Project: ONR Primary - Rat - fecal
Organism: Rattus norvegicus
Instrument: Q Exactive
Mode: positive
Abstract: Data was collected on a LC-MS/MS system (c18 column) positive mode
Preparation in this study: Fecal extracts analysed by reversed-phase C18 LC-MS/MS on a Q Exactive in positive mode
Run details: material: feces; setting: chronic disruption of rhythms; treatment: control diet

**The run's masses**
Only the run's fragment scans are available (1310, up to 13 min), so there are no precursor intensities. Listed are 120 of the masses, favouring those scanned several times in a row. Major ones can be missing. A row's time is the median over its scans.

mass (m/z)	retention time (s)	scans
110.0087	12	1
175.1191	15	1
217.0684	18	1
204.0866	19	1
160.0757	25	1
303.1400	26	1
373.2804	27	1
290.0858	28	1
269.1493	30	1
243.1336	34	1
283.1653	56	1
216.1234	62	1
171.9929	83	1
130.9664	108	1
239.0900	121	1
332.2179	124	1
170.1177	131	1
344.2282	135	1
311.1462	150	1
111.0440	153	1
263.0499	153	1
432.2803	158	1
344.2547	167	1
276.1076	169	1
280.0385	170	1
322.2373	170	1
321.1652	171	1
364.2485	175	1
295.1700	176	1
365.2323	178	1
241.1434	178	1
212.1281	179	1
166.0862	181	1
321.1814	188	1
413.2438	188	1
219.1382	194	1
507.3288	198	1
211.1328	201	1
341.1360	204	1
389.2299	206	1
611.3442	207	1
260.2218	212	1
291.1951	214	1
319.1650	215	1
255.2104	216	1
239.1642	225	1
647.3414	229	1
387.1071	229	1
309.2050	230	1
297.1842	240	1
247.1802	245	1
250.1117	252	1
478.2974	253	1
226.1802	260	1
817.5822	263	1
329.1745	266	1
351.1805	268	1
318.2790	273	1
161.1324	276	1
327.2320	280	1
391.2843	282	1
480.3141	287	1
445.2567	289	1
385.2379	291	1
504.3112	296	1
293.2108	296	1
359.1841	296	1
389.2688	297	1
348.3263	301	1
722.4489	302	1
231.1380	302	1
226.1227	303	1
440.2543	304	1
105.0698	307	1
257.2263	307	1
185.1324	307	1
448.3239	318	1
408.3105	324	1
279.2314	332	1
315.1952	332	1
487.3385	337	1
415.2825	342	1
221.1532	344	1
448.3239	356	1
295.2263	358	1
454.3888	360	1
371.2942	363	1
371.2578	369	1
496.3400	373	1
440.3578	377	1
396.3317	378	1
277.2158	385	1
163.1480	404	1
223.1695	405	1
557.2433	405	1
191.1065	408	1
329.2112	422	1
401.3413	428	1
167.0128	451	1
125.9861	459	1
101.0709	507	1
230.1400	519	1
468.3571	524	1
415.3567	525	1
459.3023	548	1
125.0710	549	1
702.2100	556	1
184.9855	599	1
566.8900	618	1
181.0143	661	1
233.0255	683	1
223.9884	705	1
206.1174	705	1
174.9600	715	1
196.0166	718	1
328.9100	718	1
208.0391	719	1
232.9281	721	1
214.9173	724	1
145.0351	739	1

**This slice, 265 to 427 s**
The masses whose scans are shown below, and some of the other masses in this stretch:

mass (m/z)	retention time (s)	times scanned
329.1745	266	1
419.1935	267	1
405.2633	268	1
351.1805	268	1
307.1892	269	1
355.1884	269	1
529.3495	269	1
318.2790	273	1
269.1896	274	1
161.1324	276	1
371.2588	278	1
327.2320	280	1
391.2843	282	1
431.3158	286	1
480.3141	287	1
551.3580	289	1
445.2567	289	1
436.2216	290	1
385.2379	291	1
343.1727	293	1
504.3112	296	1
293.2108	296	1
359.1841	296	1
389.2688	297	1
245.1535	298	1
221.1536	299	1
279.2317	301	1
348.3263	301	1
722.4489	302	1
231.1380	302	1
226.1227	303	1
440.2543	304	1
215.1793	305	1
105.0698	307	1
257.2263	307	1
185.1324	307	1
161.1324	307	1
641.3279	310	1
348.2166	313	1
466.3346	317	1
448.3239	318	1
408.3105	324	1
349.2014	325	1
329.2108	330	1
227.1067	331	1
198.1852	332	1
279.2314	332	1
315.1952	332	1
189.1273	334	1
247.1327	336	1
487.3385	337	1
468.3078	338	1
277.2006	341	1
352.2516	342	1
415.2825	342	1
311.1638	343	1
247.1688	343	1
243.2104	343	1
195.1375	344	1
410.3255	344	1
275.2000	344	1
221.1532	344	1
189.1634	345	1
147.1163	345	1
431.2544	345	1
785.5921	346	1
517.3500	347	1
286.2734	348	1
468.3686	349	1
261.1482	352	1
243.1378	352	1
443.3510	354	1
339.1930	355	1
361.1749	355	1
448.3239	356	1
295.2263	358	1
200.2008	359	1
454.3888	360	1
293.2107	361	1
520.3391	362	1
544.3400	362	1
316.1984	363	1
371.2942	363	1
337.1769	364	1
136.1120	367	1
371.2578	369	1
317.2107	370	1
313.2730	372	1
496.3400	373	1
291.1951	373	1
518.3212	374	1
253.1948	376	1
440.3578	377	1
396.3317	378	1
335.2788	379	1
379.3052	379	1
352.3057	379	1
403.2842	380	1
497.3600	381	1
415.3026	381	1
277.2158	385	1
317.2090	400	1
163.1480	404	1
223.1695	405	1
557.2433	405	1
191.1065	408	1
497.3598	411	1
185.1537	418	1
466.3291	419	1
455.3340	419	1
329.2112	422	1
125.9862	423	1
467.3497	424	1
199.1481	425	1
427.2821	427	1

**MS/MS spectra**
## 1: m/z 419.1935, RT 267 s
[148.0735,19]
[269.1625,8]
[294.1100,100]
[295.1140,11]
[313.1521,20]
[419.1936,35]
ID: Ion C23H28N2NaO4+, likely [M+Na]+ of C23H28N2O4; structure open.
Peaks: 419.1936: C23H28N2NaO4+ (precursor); 313.1521: C16H22N2NaO3+; 294.1100: C16H17NNaO3+; 269.1625: C15H22N2NaO+; 148.0735: C7H11NNaO+

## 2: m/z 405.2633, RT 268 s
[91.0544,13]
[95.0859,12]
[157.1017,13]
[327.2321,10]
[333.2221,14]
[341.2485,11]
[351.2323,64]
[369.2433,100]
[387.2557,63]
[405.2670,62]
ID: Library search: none. Formula: undetermined. Precursor loses 2 H2O to 369.2433, 3 H2O to 351.2323, CH2O2 + H2O to 341.2485. By mass alone: 157.1017 C12H13+, 95.0859 C7H11+, 91.0544 C7H7+.

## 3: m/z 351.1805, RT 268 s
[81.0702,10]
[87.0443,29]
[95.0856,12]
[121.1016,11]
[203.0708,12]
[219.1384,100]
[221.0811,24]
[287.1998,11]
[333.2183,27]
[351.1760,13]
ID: Tentative composition C19H27O6+.
Peaks: 221.0811: C12H13O4+; 219.1384: C14H19O2+; 203.0708: C12H11O3+; 121.1016: C9H13+; 95.0856: C7H11+; 87.0443: C4H7O2+; 81.0702: C6H9+

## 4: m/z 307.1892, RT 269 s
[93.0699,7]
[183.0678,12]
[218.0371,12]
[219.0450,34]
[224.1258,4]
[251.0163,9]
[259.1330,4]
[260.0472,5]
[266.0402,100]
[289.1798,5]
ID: Tentative composition C18H27O4+. A better scan would help confirm this. Much of the strong signal is not assigned to this ion.

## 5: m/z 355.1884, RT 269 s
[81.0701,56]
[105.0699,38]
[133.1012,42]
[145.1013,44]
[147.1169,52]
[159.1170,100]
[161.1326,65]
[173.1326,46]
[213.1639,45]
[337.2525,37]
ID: Ion C20H28NaO4+, likely [M+Na]+ of C20H28O4; structure open.
Peaks: 213.1639: C16H21+; 173.1326: C13H17+; 161.1326: C12H17+; 159.1170: C12H15+; 147.1169: C11H15+; 145.1013: C11H13+; 133.1012: C10H13+; 105.0699: C8H9+; 81.0701: C6H9+

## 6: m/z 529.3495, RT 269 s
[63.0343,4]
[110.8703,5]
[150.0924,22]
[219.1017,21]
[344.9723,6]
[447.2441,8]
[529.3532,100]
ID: Tentative composition C30H50NaO6+. A better scan would help confirm this.

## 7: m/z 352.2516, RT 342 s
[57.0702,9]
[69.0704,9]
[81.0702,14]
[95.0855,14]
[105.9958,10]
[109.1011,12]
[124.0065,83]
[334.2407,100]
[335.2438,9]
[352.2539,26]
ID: Ion C17H38NO4S+, likely [M+H]+ of C17H37NO4S; structure open. Class: Organic sulfonic acids and derivatives.
Peaks: 352.2539: C17H38NO4S+ (precursor); 334.2407: C17H36NO3S+; 124.0065: C2H6NO3S+; 109.1011: C8H13+; 105.9958: C2H4NO2S+; 95.0855: C7H11+; 81.0702: C6H9+; 69.0704: C5H9+; 57.0702: C4H9+

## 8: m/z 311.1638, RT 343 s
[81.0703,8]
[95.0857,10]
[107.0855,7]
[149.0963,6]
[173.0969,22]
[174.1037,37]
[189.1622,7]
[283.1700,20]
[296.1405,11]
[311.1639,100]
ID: Tentative composition C20H23O3+.
Peaks: 311.1639: C20H23O3+ (precursor); 296.1405: C19H20O3+•; 283.1700: C19H23O2+; 174.1037: C12H14O+•; 173.0969: C12H13O+; 149.0963: C10H13O+; 107.0855: C8H11+; 95.0857: C7H11+; 81.0703: C6H9+

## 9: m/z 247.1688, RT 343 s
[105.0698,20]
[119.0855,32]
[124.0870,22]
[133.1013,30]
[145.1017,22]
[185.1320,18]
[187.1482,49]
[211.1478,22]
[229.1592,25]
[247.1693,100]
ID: Ion formula C16H23O2+; adduct and structure open.
Peaks: 247.1693: C16H23O2+ (precursor); 229.1592: C16H21O+; 211.1478: C16H19+; 187.1482: C14H19+; 185.1320: C14H17+; 145.1017: C11H13+; 133.1013: C10H13+; 119.0855: C9H11+; 105.0698: C8H9+

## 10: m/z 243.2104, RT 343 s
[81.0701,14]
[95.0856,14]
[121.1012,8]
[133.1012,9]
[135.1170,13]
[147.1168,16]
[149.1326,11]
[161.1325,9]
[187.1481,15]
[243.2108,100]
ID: Ion formula C18H27+; adduct and structure open.
Peaks: 243.2108: C18H27+ (precursor); 187.1481: C14H19+; 161.1325: C12H17+; 149.1326: C11H17+; 147.1168: C11H15+; 135.1170: C10H15+; 133.1012: C10H13+; 121.1012: C9H13+; 95.0856: C7H11+; 81.0701: C6H9+

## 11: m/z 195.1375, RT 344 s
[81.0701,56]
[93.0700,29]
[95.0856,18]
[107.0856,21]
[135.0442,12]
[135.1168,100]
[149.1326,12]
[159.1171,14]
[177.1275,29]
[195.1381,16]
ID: Ion C12H19O2+, likely [M+H]+ of C12H18O2; structure open. Class: Lactones.
Peaks: 195.1381: C12H19O2+ (precursor); 177.1275: C12H17O+; 159.1171: C12H15+; 149.1326: C11H17+; 135.1168: C10H15+; 107.0856: C8H11+; 95.0856: C7H11+; 93.0700: C7H9+; 81.0701: C6H9+

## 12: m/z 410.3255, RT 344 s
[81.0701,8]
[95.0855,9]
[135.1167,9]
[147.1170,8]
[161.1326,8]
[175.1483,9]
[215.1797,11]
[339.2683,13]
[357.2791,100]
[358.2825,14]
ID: Neutral formula C24H40O4 ([M+NH4]+); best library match Deoxycholic acid, SMILES CC(CCC(=O)O)C1CCC2C3CCC4CC(O)CCC4(C)C3CC(O)C12C. The isomer ChenoDeoxyCholic acid (CC(CCC(=O)O)C1CCC2C3C(O)CC4CC(O)CCC4(C)C3CCC12C) fits about as well. (Steroids and steroid derivatives).
Peaks: 357.2791: C24H37O2+; 339.2683: C24H35O+; 215.1797: C16H23+; 175.1483: C13H19+; 161.1326: C12H17+; 147.1170: C11H15+; 135.1167: C10H15+; 95.0855: C7H11+; 81.0701: C6H9+

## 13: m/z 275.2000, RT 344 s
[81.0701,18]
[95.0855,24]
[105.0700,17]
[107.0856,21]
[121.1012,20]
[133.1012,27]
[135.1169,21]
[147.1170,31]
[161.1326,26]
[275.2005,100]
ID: Ion formula C18H27O2+; adduct and structure open. Class: Fatty Acyls.
Peaks: 275.2005: C18H27O2+ (precursor); 161.1326: C12H17+; 147.1170: C11H15+; 135.1169: C10H15+; 133.1012: C10H13+; 121.1012: C9H13+; 107.0856: C8H11+; 105.0700: C8H9+; 95.0855: C7H11+; 81.0701: C6H9+

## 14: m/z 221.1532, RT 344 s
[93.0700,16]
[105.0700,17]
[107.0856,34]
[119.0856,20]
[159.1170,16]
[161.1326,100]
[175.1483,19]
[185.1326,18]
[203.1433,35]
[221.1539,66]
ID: Ion C14H21O2+, likely [M+H]+ of C14H20O2; structure open.
Peaks: 221.1539: C14H21O2+ (precursor); 203.1433: C14H19O+; 185.1326: C14H17+; 175.1483: C13H19+; 161.1326: C12H17+; 159.1170: C12H15+; 119.0856: C9H11+; 107.0856: C8H11+; 105.0700: C8H9+; 93.0700: C7H9+

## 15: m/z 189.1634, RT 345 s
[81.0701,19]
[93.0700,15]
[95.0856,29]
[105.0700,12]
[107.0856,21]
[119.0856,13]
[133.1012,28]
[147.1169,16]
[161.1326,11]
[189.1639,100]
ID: Ion formula C14H21+; adduct and structure open.
Peaks: 189.1639: C14H21+ (precursor); 161.1326: C12H17+; 147.1169: C11H15+; 133.1012: C10H13+; 119.0856: C9H11+; 107.0856: C8H11+; 105.0700: C8H9+; 95.0856: C7H11+; 93.0700: C7H9+; 81.0701: C6H9+

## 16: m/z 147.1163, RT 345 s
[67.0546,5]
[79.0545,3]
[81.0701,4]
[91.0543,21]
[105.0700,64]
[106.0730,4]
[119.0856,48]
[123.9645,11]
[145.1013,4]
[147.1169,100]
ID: Ion formula C11H15+; adduct and structure open.
Peaks: 147.1169: C11H15+ (precursor); 119.0856: C9H11+; 105.0700: C8H9+; 91.0543: C7H7+; 81.0701: C6H9+; 79.0545: C6H7+; 67.0546: C5H7+

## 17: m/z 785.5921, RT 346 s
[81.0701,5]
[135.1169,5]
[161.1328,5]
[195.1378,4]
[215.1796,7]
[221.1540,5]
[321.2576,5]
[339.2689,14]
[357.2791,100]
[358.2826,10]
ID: Appears at about the same time as scan 12, and the two masses fit one molecule, C24H40O4, as [M+NH4]+ there and [2M+H]+ here. So this ion is probably C48H81O8+.
Peaks: 357.2791: C24H37O2+; 339.2689: C24H35O+; 321.2576: C24H33+; 221.1540: C14H21O2+; 215.1796: C16H23+; 195.1378: C12H19O2+; 161.1328: C12H17+; 135.1169: C10H15+; 81.0701: C6H9+

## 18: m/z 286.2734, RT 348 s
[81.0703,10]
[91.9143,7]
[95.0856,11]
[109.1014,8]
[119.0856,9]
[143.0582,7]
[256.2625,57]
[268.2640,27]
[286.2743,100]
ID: Ion formula C17H36NO2+; adduct and structure open.

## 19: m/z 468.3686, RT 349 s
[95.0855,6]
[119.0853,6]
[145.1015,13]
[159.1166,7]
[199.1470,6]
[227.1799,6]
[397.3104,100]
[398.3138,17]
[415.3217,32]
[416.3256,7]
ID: C27H46O5, [M+NH4]+: trihydroxycholestanoic acid or an isomer (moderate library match). CC(CCCC(C)C1CCC2C3C(O)CC4CC(O)CCC4(C)C3CC(O)C12C)C(=O)O. Belongs to Lipids and lipid-like molecules / Steroids and steroid derivatives.
Peaks: 415.3217: C27H43O3+; 397.3104: C27H41O2+; 227.1799: C17H23+; 159.1166: C12H15+; 145.1015: C11H13+; 119.0853: C9H11+; 95.0855: C7H11+

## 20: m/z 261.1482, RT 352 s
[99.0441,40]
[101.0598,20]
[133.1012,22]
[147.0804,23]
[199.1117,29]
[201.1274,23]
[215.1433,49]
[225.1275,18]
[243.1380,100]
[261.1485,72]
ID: Ion C16H21O3+, likely [M+H]+ of C16H20O3; structure open.
Peaks: 261.1485: C16H21O3+ (precursor); 243.1380: C16H19O2+; 225.1275: C16H17O+; 215.1433: C15H19O+; 201.1274: C14H17O+; 199.1117: C14H15O+; 147.0804: C10H11O+; 133.1012: C10H13+; 101.0598: C5H9O2+; 99.0441: C5H7O2+
Candidates, with the chance of each: CC(O)C=CC1C=CC(=O)C1=CCCCCCC(=O)O as [M+H-H2O]+ 0.05; CC=CCC1C=CC(=O)C1=CCC1CCCC(=O)O1 as [M+H]+ 0.05; none of these 0.90

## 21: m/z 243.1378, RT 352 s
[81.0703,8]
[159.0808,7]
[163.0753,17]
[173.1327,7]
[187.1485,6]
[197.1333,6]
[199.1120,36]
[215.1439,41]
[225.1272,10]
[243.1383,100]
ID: Elutes with scan 20, and together they fit one molecule, C16H20O3, as [M+H]+ there and [M+H-H2O]+ here. The ion is then C16H19O2+.
Peaks: 243.1383: C16H19O2+ (precursor); 225.1272: C16H17O+; 215.1439: C15H19O+; 199.1120: C14H15O+; 197.1333: C15H17+; 187.1485: C14H19+; 173.1327: C13H17+; 163.0753: C10H11O2+; 159.0808: C11H11O+; 81.0703: C6H9+

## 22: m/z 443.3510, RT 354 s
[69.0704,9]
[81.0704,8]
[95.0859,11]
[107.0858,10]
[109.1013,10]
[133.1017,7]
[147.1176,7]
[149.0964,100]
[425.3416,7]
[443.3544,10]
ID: Ion formula C29H47O3+; adduct and structure open.
Peaks: 443.3544: C29H47O3+ (precursor); 425.3416: C29H45O2+; 149.0964: C10H13O+; 147.1176: C11H15+; 133.1017: C10H13+; 109.1013: C8H13+; 107.0858: C8H11+; 95.0859: C7H11+; 81.0704: C6H9+; 69.0704: C5H9+

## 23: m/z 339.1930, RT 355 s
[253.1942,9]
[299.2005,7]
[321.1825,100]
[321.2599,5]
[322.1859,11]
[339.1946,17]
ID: Ion C20H28NaO3+, likely [M+Na]+ of C20H28O3; structure open.
Peaks: 339.1946: C20H28NaO3+ (precursor); 321.1825: C20H26NaO2+; 299.2005: C20H27O2+; 253.1942: C19H25+
Candidates for C20H28O3 [M+Na]+, with the chance of each: CC(C)(O)c1ccc2c(c1)CCC1C(C)(C(=O)O)CCCC21C 0.47; CC(C)c1ccc2c(c1)C(O)CC1C(C)(C(=O)O)CCCC21C 0.10; none of these 0.43

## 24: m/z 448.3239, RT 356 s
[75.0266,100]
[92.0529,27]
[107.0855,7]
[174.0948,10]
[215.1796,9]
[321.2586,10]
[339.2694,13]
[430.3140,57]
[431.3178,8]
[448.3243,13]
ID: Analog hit: Met-DCA | CSCCC(NC(=O)CCC(C)C1CCC2C3CCC4CC(O)CCC4(C)C3CC(O)C12C)C(=O)O | [M+H-H2O]+ | delta -58.0055 | -C2H2O2. Ion formula C27H46NO2S+. The link is tentative.
Peaks: 448.3243: C27H46NO2S+ (precursor); 430.3140: C27H44NOS+; 339.2694: C24H35O+; 321.2586: C24H33+; 215.1796: C16H23+; 174.0948: C8H16NOS+; 107.0855: C8H11+; 92.0529: C3H10NS+; 75.0266: C3H7S+

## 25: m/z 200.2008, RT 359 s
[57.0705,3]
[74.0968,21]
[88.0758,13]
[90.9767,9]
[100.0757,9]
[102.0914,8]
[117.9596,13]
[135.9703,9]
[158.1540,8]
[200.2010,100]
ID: Ion C12H26NO+, likely [M+H]+ of C12H25NO; structure open.
Peaks: 200.2010: C12H26NO+ (precursor); 158.1540: C9H20NO+; 102.0914: C5H12NO+; 100.0757: C5H10NO+; 88.0758: C4H10NO+; 74.0968: C4H12N+; 57.0705: C4H9+
Candidates for C12H25NO [M+H]+, with the chance of each: N,N-diethyloctanamide, CCCCCCCC(=O)N(CC)CC 0.34; N-methyl-N-propyloctanamide, CCCCCCCC(=O)N(C)CCC 0.08; Dodecanamide, CCCCCCCCCCCC(N)=O 0.03; none of these 0.55

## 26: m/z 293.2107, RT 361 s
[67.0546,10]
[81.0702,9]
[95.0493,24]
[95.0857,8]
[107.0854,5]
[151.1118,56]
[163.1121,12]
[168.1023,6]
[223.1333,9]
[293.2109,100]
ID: Ion formula C18H29O3+; adduct and structure open.
Peaks: 293.2109: C18H29O3+ (precursor); 223.1333: C13H19O3+; 163.1121: C11H15O+; 151.1118: C10H15O+; 107.0854: C8H11+; 95.0857: C7H11+; 95.0493: C6H7O+; 81.0702: C6H9+; 67.0546: C5H7+

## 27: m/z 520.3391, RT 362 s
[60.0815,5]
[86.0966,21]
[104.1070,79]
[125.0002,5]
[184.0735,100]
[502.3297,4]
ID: [M+H]+ of LPC 18:2, C26H50NO7P (rule-based lipid annotation). Double-bond position and branching are not determined.
Peaks: 502.3297: C26H49NO6P+; 184.0735: C5H15NO4P+; 125.0002: C2H6O4P+; 104.1070: C5H14NO+; 86.0966: C5H12N+; 60.0815: C3H10N+

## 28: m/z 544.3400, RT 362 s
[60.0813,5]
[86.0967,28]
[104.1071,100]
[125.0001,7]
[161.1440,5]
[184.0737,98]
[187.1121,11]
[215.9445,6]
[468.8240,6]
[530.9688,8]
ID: Fragments are those of a lysophosphatidylcholine. Mass fits LPC 20:4, C28H50NO7P, as [M+H]+.
Peaks: 187.1121: C13H15O+; 184.0737: C5H15NO4P+; 125.0001: C2H6O4P+; 104.1071: C5H14NO+; 86.0967: C5H12N+; 60.0813: C3H10N+

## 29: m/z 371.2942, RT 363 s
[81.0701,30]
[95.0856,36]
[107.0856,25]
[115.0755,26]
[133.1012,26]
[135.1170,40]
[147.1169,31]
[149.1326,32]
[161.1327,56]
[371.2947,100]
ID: Ion formula C25H39O2+; adduct and structure open. Class: Steroids and steroid derivatives.
Peaks: 371.2947: C25H39O2+ (precursor); 161.1327: C12H17+; 149.1326: C11H17+; 147.1169: C11H15+; 135.1170: C10H15+; 133.1012: C10H13+; 115.0755: C6H11O2+; 107.0856: C8H11+; 95.0856: C7H11+; 81.0701: C6H9+

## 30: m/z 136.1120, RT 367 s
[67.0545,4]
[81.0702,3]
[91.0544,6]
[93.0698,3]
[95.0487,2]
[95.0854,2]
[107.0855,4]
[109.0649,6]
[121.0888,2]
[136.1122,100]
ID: Ion formula C9H14N+; adduct and structure open.
Peaks: 136.1122: C9H14N+ (precursor); 121.0888: C8H11N+•; 107.0855: C8H11+; 95.0854: C7H11+; 93.0698: C7H9+; 91.0544: C7H7+; 81.0702: C6H9+; 67.0545: C5H7+

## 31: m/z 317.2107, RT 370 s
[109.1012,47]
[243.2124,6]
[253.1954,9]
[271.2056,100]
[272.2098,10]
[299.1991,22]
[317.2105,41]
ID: Ion C20H29O3+, likely [M+H]+ of C20H28O3; structure open.
Peaks: 317.2105: C20H29O3+ (precursor); 271.2056: C19H27O+; 253.1954: C19H25+; 109.1012: C8H13+
Candidates for C20H28O3 [M+H]+, with the chance of each: CC(C)C1=CCC2C(=CCC3C(C)(C(=O)O)CCCC23C)C1=O 0.09; C=CC1(C)CC2CCC3C(C)(C(=O)O)CCCC3(C)C2=CC1=O 0.08; 7-oxo-13-epi-pimara-8,15-dien-18-oic acid, C=CC1(C)CCC2=C(C1)C(=O)CC1C(C)(C(=O)O)CCCC21C 0.08; Gibberellin A12 aldehyde, C=C1CC23CC1CCC2C1(C)CCCC(C)(C(=O)O)C1C3C=O 0.04; CC(C)C1=CC2=CCC3C(C)(C(=O)O)CCCC3(C)C2CC1=O 0.04; none of these 0.67

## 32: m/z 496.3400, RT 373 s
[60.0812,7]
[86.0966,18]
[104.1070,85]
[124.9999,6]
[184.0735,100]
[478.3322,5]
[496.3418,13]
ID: Lipid: LPC 16:0 (C24H50NO7P, [M+H]+).
Peaks: 496.3418: C24H51NO7P+ (precursor); 184.0735: C5H15NO4P+; 124.9999: C2H6O4P+; 104.1070: C5H14NO+; 86.0966: C5H12N+; 60.0812: C3H10N+

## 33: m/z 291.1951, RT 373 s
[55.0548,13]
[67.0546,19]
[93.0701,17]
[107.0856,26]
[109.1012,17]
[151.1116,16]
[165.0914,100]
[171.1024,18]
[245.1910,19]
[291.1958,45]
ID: Ion formula C18H27O3+; adduct and structure open.
Peaks: 291.1958: C18H27O3+ (precursor); 245.1910: C17H25O+; 171.1024: C9H15O3+; 165.0914: C10H13O2+; 151.1116: C10H15O+; 109.1012: C8H13+; 107.0856: C8H11+; 93.0701: C7H9+; 67.0546: C5H7+; 55.0548: C4H7+

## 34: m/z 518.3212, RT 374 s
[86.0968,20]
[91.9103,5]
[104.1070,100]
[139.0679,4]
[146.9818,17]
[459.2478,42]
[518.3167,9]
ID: Elutes with scan 32, and the two masses fit one molecule, C24H50NO7P, as [M+H]+ there and [M+Na]+ here. C24H50NO7P, seen as [M+Na]+: LPC 16:0. Belongs to lysophosphatidylcholine.
Peaks: 518.3167: C24H50NNaO7P+ (precursor); 459.2478: C21H41NaO7P+; 146.9818: C2H5NaO4P+; 104.1070: C5H14NO+; 86.0968: C5H12N+

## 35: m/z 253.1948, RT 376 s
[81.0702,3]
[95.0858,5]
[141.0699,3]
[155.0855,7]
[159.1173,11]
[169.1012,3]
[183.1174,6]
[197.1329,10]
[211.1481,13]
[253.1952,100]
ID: Ion formula C19H25+; adduct and structure open.
Peaks: 253.1952: C19H25+ (precursor); 211.1481: C16H19+; 197.1329: C15H17+; 183.1174: C14H15+; 169.1012: C13H13+; 159.1173: C12H15+; 155.0855: C12H11+; 141.0699: C11H9+; 95.0858: C7H11+; 81.0702: C6H9+

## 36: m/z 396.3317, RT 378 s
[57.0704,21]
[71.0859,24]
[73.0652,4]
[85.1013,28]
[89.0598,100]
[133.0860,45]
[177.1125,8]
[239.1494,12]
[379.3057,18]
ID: [M+NH4]+ of C20H42O6; a weak lead is 2-[2-[2-[2-(2-decoxyethoxy)ethoxy]ethoxy]ethoxy]ethanol, CCCCCCCCCCOCCOCCOCCOCCOCCO or something close to it. Class: Organooxygen compounds.
Peaks: 379.3057: C20H43O6+; 239.1494: C10H23O6+; 177.1125: C8H17O4+; 133.0860: C6H13O3+; 89.0598: C4H9O2+; 85.1013: C6H13+; 73.0652: C4H9O+; 71.0859: C5H11+; 57.0704: C4H9+

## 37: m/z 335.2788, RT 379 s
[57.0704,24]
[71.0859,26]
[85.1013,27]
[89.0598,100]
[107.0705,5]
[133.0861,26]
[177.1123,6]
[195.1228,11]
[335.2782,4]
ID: Ion formula C18H39O5+; adduct and structure open. Class: Organooxygen compounds.
Peaks: 335.2782: C18H39O5+ (precursor); 195.1228: C8H19O5+; 107.0705: C4H11O3+; 85.1013: C6H13+; 71.0859: C5H11+; 57.0704: C4H9+

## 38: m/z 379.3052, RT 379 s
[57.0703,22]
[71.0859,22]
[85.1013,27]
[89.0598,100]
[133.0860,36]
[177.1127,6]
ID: Comes out with scan 36, and together they fit one molecule, C20H42O6, as [M+NH4]+ there and [M+H]+ here. The ion is then C20H43O6+.
Peaks: 177.1127: C8H17O4+; 133.0860: C6H13O3+; 89.0598: C4H9O2+; 85.1013: C6H13+; 71.0859: C5H11+; 57.0703: C4H9+

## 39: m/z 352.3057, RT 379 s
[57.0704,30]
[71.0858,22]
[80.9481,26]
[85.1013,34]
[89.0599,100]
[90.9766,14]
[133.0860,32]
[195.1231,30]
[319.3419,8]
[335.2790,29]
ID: [M+NH4]+ of C18H38O5; a weak lead is 2-[2-[2-(2-decoxyethoxy)ethoxy]ethoxy]ethanol, CCCCCCCCCCOCCOCCOCCOCCO or something close to it. Class: Organooxygen compounds.
Peaks: 335.2790: C18H39O5+; 195.1231: C8H19O5+; 85.1013: C6H13+; 71.0858: C5H11+; 57.0704: C4H9+

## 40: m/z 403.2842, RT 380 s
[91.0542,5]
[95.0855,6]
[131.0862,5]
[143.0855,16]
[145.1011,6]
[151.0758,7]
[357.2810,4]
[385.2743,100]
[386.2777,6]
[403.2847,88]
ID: Level 4: C25H39O4+.
Peaks: 403.2847: C25H39O4+ (precursor); 385.2743: C25H37O3+; 151.0758: C9H11O2+; 145.1011: C11H13+; 143.0855: C11H11+; 131.0862: C10H11+; 95.0855: C7H11+; 91.0542: C7H7+

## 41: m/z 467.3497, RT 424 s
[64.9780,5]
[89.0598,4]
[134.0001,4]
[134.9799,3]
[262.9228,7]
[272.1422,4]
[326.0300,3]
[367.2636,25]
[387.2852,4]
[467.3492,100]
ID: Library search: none. Ranked ion formulas (unconfirmed): C31H47O3+, score 0.09. By mass alone: 89.0598 C4H9O2+. Commonly read as 89.0598 (polyethylene glycol unit), though other structures fit.

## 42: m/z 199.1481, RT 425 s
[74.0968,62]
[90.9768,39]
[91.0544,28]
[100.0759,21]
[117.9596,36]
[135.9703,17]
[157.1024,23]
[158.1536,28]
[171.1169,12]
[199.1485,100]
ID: Tentative composition C15H19+. May be an in-source fragment. Much of the strong signal is not assigned to this ion.

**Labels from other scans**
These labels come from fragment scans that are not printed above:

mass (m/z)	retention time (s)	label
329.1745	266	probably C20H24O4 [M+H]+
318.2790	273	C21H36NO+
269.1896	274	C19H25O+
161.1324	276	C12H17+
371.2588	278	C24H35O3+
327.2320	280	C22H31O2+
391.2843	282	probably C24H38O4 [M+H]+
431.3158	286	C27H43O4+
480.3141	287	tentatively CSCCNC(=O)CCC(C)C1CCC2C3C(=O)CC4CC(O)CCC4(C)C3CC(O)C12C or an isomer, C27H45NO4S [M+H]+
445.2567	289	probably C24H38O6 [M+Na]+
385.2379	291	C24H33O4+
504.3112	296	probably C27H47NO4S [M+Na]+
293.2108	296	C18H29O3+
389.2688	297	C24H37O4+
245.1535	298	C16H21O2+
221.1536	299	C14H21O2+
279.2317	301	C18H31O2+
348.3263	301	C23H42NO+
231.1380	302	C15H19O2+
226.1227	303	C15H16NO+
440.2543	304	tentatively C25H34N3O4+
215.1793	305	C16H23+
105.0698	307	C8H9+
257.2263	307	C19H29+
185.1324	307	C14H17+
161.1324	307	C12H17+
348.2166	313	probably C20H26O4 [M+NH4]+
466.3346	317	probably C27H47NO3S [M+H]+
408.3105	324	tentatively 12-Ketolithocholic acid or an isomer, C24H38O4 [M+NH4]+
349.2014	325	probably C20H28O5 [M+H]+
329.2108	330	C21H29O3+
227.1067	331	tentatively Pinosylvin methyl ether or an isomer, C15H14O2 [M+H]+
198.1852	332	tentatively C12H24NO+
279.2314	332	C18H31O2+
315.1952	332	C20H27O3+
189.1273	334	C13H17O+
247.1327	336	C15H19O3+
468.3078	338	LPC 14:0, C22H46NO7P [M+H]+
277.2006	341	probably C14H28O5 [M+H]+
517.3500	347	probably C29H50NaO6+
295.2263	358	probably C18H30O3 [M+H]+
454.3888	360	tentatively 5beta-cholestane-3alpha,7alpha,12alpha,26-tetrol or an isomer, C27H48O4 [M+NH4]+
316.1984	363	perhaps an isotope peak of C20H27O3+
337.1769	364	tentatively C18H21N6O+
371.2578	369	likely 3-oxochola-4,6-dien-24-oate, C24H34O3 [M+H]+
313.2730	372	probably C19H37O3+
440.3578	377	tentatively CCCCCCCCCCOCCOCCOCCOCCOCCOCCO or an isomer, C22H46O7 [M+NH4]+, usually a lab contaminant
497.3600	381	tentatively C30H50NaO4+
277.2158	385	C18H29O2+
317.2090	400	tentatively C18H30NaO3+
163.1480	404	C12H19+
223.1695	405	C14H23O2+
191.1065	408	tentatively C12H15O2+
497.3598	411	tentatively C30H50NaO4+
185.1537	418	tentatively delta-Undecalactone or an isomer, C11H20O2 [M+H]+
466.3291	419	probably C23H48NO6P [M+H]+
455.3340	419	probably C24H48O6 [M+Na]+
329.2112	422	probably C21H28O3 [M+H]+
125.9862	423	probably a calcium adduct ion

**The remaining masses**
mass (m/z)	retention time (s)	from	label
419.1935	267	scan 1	probably C23H28N2O4 [M+Na]+
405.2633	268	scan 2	unknown
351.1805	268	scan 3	tentatively C19H27O6+
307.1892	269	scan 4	tentatively C18H27O4+ (the spectrum may be mixed)
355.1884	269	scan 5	probably C20H28O4 [M+Na]+
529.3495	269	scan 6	tentatively C30H50NaO6+
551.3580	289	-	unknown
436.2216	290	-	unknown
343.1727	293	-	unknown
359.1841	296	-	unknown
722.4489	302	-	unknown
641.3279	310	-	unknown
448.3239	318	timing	probably [M+H-H2O]+ of the molecule that gives 466.3346 (C27H47NO3S)
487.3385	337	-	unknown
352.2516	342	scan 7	probably C17H37NO4S [M+H]+
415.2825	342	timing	probably [M+Na]+ of the molecule that gives 410.3255 (putatively Deoxycholic acid or an isomer)
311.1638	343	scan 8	tentatively C20H23O3+
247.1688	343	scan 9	C16H23O2+
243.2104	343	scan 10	C18H27+
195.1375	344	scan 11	probably C12H18O2 [M+H]+
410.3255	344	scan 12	putatively Deoxycholic acid or an isomer, C24H40O4 [M+NH4]+
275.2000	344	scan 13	C18H27O2+
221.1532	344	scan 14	probably C14H20O2 [M+H]+
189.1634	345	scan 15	C14H21+
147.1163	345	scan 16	C11H15+
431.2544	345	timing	probably [M+K]+ of the molecule that gives 410.3255 (putatively Deoxycholic acid or an isomer)
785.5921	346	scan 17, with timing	probably [2M+H]+ of the molecule that gives 410.3255 (putatively Deoxycholic acid or an isomer)
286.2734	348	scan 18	probably C17H36NO2+
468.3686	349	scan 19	tentatively trihydroxycholestanoic acid or an isomer, C27H46O5 [M+NH4]+
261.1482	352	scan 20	probably C16H20O3 [M+H]+
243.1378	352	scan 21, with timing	probably [M+H-H2O]+ of the molecule that gives 261.1482 (C16H20O3)
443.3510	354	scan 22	C29H47O3+
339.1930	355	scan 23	probably C20H28O3 [M+Na]+
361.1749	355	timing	probably [M+2Na-H]+ of the molecule that gives 339.1930 (C20H28O3)
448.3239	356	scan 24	C27H46NO2S+
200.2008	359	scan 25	probably C12H25NO [M+H]+
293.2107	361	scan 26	C18H29O3+
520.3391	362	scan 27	LPC 18:2, C26H50NO7P [M+H]+
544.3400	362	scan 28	LPC 20:4, C28H50NO7P [M+H]+
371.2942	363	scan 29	C25H39O2+
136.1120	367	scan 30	C9H14N+
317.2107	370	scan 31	probably C20H28O3 [M+H]+
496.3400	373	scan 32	LPC 16:0, C24H50NO7P [M+H]+
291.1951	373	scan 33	C18H27O3+
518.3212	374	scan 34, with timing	probably [M+Na]+ of the molecule that gives 496.3400 (LPC 16:0)
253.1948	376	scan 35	C19H25+
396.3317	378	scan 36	tentatively 2-[2-[2-[2-(2-decoxyethoxy)ethoxy]ethoxy]ethoxy]ethanol or an isomer, C20H42O6 [M+NH4]+, usually a lab contaminant
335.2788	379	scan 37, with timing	probably [M+H]+ of the molecule that gives 352.3057 (C18H38O5), usually a lab contaminant
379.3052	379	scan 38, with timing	probably [M+H]+ of the molecule that gives 396.3317 (C20H42O6), usually a lab contaminant
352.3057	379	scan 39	tentatively 2-[2-[2-(2-decoxyethoxy)ethoxy]ethoxy]ethanol or an isomer, C18H38O5 [M+NH4]+, usually a lab contaminant
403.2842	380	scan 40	C25H39O4+
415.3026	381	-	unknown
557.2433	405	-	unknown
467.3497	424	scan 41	unknown
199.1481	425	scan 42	tentatively C15H19+ (the spectrum may be mixed)
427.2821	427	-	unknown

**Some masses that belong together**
- At 317 s, 2 masses probably come from one molecule, C27H47NO3S: 466.3346 [M+H]+ and 448.3239 [M+H-H2O]+.
- At 344 s, 4 masses probably come from one molecule, putatively Deoxycholic acid or an isomer (C24H40O4): 410.3255 [M+NH4]+, 415.2825 [M+Na]+, 431.2544 [M+K]+ and 785.5921 [2M+H]+.
- At 352 s, 2 masses probably come from one molecule, C16H20O3: 261.1482 [M+H]+ and 243.1378 [M+H-H2O]+.
- At 355 s, 2 masses probably come from one molecule, C20H28O3: 339.1930 [M+Na]+ and 361.1749 [M+2Na-H]+.
- At 373 s, 2 masses probably come from one molecule, LPC 16:0 (C24H50NO7P): 496.3400 [M+H]+ and 518.3212 [M+Na]+.
- At 378 s, 2 masses probably come from one molecule, tentatively 2-[2-[2-[2-(2-decoxyethoxy)ethoxy]ethoxy]ethoxy]ethanol or an isomer (C20H42O6), usually a lab contaminant: 396.3317 [M+NH4]+ and 379.3052 [M+H]+.
- At 379 s, 2 masses probably come from one molecule, tentatively 2-[2-[2-(2-decoxyethoxy)ethoxy]ethoxy]ethanol or an isomer (C18H38O5), usually a lab contaminant: 352.3057 [M+NH4]+ and 335.2788 [M+H]+.